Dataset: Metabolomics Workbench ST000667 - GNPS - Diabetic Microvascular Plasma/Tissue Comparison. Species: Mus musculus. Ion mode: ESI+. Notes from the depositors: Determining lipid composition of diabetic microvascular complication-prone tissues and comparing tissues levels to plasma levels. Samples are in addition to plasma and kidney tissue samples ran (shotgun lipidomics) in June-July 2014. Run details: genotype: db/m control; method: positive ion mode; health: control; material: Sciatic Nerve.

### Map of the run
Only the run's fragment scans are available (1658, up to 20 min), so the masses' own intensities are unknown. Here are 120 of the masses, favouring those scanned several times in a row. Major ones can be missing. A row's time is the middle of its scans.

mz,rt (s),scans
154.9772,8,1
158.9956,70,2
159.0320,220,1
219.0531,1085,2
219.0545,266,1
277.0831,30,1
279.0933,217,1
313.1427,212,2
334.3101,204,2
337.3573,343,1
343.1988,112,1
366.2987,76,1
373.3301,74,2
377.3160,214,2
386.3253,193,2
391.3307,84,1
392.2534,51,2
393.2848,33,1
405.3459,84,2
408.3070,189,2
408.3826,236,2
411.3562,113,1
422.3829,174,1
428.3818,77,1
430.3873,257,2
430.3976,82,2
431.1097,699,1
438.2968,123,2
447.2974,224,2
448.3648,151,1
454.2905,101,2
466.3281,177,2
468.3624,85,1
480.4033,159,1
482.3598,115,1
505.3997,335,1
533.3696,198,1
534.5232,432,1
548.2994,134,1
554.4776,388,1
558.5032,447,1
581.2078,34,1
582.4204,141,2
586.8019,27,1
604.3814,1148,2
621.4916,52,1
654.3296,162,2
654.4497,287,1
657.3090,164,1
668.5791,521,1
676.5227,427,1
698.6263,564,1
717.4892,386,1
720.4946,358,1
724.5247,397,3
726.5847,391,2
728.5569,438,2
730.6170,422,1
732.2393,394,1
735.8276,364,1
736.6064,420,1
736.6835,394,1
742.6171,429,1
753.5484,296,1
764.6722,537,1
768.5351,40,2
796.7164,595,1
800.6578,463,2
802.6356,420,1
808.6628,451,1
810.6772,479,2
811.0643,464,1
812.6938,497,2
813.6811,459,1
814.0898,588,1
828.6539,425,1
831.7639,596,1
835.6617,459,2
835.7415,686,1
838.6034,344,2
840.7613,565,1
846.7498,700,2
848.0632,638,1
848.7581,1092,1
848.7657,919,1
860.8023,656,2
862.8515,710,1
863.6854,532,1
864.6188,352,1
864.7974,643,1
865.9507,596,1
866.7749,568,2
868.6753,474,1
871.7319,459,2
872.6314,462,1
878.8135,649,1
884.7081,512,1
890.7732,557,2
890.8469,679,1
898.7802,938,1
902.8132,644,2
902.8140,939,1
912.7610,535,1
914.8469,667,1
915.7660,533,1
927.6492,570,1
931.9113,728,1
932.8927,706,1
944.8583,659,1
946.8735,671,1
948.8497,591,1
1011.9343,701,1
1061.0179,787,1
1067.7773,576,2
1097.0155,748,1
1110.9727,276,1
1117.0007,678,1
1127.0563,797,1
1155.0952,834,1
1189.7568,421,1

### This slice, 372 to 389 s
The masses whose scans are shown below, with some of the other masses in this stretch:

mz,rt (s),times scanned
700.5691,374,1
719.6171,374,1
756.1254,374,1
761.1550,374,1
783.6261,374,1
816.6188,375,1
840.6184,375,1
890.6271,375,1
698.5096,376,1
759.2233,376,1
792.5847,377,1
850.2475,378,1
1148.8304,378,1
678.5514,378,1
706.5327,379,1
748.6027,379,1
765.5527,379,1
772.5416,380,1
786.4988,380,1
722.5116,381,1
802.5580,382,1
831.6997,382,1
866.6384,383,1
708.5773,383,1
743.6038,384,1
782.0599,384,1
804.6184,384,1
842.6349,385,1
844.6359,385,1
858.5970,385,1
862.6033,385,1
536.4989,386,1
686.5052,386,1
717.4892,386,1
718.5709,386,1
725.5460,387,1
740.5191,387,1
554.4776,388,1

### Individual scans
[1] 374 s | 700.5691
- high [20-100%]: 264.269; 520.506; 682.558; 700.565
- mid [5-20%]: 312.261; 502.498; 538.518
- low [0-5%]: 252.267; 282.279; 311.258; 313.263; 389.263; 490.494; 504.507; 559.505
[M+H]+ of HexCer 18:1;O2/16:0, C40H77NO8 (rule-based lipid annotation).
Annotated peaks:
  700.565 = C40H78NO8+ precursor
  682.558 = C40H76NO7+ (loss of H2O)
  538.518 = C34H68NO3+
  520.506 = C34H66NO2+
  502.498 = C34H64NO+
  282.279 = C18H36NO+
  264.269 = C18H34N+

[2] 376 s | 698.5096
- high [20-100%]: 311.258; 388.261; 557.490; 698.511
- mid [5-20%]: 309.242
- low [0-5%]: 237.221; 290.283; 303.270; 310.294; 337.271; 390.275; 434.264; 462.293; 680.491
A weak lead: PE O-34:4, C39H72NO7P, [M+H]+. Estimated probability 0.51.
Annotated peaks:
  698.511 = C39H73NO7P+ precursor
  557.490 = C37H65O3+
  434.264 = C21H41NO6P+
  388.261 = C20H39NO4P+
  311.258 = C19H35O3+
  309.242 = C19H33O3+

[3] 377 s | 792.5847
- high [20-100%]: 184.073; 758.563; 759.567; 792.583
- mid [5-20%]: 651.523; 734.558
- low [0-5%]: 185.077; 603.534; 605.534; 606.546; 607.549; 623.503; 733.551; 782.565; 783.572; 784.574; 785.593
Level 3: PC O-38:6 | C46H82NO7P | [M+H]+.
Annotated peaks:
  792.583 = C46H83NO7P+ precursor
  758.563 = C46H79O6P+•
  734.558 = C44H79O6P+•
  733.551 = C44H78O6P+ (loss of C2H5NO)
  607.549 = C42H71O2+
  184.073 = C5H15NO4P+

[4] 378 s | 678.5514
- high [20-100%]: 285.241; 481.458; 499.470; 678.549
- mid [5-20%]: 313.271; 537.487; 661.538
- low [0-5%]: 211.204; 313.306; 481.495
Candidate ion formulas, none certain: C36H77N3O6P+ 0.16.

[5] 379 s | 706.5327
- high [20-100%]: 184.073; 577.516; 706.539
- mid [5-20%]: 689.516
Ion C38H77NO8P+, likely [M+H]+ of C38H76NO8P; structure open. Estimated probability 0.94. Class: Glycerophospholipids.
Annotated peaks:
  706.539 = C38H77NO8P+ precursor
  689.516 = C38H74O8P+ (loss of NH3)
  577.516 = C37H69O4+
  184.073 = C5H15NO4P+

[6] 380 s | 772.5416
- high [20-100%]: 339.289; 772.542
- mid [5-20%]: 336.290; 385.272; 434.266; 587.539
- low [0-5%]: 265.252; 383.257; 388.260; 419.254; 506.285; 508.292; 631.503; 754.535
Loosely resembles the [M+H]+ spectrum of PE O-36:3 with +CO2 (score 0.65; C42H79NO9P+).

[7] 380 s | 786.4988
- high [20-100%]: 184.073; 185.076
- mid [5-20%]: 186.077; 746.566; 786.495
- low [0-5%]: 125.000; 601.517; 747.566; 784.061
Tentative composition C43H74NNaO8P+. Estimated probability 0.78. Class: Glycerophospholipids. A better scan would help confirm this.

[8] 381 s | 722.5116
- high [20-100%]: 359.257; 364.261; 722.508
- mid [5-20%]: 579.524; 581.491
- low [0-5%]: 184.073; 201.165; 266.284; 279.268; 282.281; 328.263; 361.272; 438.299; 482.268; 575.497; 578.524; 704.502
Ion C41H73NO7P+, likely [M+H]+ of C41H72NO7P; structure open. Estimated probability 0.98. Class: Glycerophospholipids.
Annotated peaks:
  722.508 = C41H73NO7P+ precursor
  704.502 = C41H71NO6P+ (loss of H2O)
  482.268 = C25H41NO6P+
  359.257 = C23H35O3+
  279.268 = C19H35O+
  266.284 = C18H36N+

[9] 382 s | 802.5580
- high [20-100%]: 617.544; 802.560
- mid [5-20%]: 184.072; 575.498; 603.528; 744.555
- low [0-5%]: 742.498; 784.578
Composition C43H81NO10P+; not identified further. Estimated probability 1.00. Class: Glycerophospholipids.
Annotated peaks:
  802.560 = C43H81NO10P+ precursor
  744.555 = C41H79NO8P+ (loss of C2H2O2)

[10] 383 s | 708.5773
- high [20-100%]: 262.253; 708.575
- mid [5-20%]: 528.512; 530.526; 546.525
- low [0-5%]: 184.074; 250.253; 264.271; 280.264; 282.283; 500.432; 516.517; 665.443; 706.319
Composition C42H78NO7+; not identified further. Estimated probability 1.00. Class: Sphingolipids.
Annotated peaks:
  708.575 = C42H78NO7+ precursor
  546.525 = C36H68NO2+
  528.512 = C36H66NO+
  516.517 = C35H66NO+
  280.264 = C18H34NO+
  262.253 = C18H32N+
  250.253 = C17H32N+

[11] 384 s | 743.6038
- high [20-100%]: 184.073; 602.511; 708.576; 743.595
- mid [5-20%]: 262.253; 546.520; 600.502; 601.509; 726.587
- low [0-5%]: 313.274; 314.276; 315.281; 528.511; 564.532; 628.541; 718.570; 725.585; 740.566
[M+H]+ of SM 37:2;O2, C42H83N2O6P (rule-based lipid annotation). Sum composition; the individual chains are not resolved.
Annotated peaks:
  262.253 = C18H32N+
  184.073 = C5H15NO4P+

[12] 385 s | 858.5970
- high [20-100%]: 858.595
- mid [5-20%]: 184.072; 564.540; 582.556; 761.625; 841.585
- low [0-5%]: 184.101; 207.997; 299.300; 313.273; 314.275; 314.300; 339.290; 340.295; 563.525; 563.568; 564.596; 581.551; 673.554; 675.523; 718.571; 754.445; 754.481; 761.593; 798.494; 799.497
Fragments are those of a phosphatidylcholine. Mass fits PC 42:8, C50H84NO8P, as [M+H]+. Only the total of carbons and double bonds is known.
Annotated peaks:
  858.595 = C50H85NO8P+ precursor
  581.551 = C37H73O4+
  339.290 = C21H39O3+
  313.273 = C19H37O3+
  184.072 = C5H15NO4P+

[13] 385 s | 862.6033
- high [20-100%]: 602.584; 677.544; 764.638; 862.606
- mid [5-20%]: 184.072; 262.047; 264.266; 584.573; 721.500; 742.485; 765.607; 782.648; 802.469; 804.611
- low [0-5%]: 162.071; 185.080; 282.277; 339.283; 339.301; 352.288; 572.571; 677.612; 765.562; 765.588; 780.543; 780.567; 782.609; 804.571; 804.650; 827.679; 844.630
Lipid SHexCer 40:2;O2 (C46H87NO11S, [M+H]+); chains and positions are not fixed. Estimated probability 0.93.
Annotated peaks:
  862.606 = C46H88NO11S+ precursor
  782.648 = C46H88NO8+ (loss of SO3)
  780.543 = C44H78NO8S+
  765.607 = C42H85O11+ (loss of C4H3NS)
  764.638 = C46H86NO7+ (loss of H2O4S)
  602.584 = C40H76NO2+
  282.277 = C18H36NO+
  185.080 = C9H13O4+

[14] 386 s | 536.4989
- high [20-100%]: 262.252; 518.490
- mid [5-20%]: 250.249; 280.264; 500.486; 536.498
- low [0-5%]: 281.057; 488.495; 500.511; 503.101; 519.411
Ion C34H66NO3+, likely [M+H]+ of C34H65NO3; structure open. Estimated probability 1.00. Class: Sphingolipids.
Annotated peaks:
  536.498 = C34H66NO3+ precursor
  518.490 = C34H64NO2+ (loss of H2O)
  280.264 = C18H34NO+
  262.252 = C18H32N+

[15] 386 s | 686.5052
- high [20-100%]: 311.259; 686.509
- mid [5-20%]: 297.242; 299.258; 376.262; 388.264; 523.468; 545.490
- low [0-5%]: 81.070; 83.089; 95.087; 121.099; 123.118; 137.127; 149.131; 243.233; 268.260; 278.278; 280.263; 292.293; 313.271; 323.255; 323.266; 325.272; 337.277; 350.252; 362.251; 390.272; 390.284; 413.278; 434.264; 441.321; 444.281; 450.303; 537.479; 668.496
Ion C38H73NO7P+, likely [M+H]+ of C38H72NO7P; structure open. Estimated probability 0.95. Class: Glycerophospholipids.
Annotated peaks:
  686.509 = C38H73NO7P+ precursor
  545.490 = C36H65O3+
  434.264 = C21H41NO6P+
  388.264 = C20H39NO4P+
  325.272 = C20H37O3+
  311.259 = C19H35O3+
  299.258 = C18H35O3+
  297.242 = C18H33O3+
  243.233 = C15H31O2+

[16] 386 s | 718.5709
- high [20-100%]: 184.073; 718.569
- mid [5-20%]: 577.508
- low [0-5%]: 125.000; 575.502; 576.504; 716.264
Level 3: PC O-32:1 | C40H80NO7P | [M+H]+.
Annotated peaks:
  718.569 = C40H81NO7P+ precursor
  184.073 = C5H15NO4P+

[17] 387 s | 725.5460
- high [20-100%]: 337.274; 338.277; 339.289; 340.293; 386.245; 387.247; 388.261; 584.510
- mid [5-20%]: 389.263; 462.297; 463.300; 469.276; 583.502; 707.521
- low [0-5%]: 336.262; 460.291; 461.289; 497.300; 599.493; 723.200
Tentative composition C42H78O7P+. Another ion of the same compound would help confirm this. Estimated probability 0.54.
Annotated peaks:
  497.300 = C27H46O6P+
  388.261 = C24H36O4+•
  339.289 = C21H39O3+
  337.274 = C21H37O3+

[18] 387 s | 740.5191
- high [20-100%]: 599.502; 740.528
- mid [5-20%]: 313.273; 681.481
Fragments are those of a phosphatidylethanolamine. Mass fits PE 36:4, C41H74NO8P, as [M+H]+.
Annotated peaks:
  740.528 = C41H75NO8P+ precursor
  681.481 = C39H70O7P+ (loss of C2H5NO)
  599.502 = C39H67O4+
  313.273 = C19H37O3+

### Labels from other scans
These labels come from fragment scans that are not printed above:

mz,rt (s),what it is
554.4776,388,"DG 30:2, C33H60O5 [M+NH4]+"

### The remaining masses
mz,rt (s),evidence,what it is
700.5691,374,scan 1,"HexCer 18:1;O2/16:0, C40H77NO8 [M+H]+"
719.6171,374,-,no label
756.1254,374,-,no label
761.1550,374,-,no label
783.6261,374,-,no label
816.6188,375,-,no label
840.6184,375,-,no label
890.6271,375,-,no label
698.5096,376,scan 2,"tentatively PE O-34:4, C39H72NO7P [M+H]+"
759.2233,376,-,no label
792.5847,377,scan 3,"PC O-38:6, C46H82NO7P [M+H]+"
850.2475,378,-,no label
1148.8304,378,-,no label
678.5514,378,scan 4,no label
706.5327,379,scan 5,probably C38H76NO8P [M+H]+
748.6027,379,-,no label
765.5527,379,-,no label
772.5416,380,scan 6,no label
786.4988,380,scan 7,tentatively C43H74NNaO8P+
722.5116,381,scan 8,probably C41H72NO7P [M+H]+
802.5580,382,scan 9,C43H81NO10P+
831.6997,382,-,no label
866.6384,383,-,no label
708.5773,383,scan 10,C42H78NO7+
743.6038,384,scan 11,"SM 37:2;O2, C42H83N2O6P [M+H]+"
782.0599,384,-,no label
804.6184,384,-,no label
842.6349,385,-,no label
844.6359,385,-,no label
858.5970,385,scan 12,"PC 42:8, C50H84NO8P [M+H]+"
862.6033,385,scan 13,"SHexCer 40:2;O2, C46H87NO11S [M+H]+"
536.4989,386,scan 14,probably C34H65NO3 [M+H]+
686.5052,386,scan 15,probably C38H72NO7P [M+H]+
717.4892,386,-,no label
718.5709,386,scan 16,"PC O-32:1, C40H80NO7P [M+H]+"
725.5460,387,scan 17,tentatively C42H78O7P+
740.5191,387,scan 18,"PE 36:4, C41H74NO8P [M+H]+"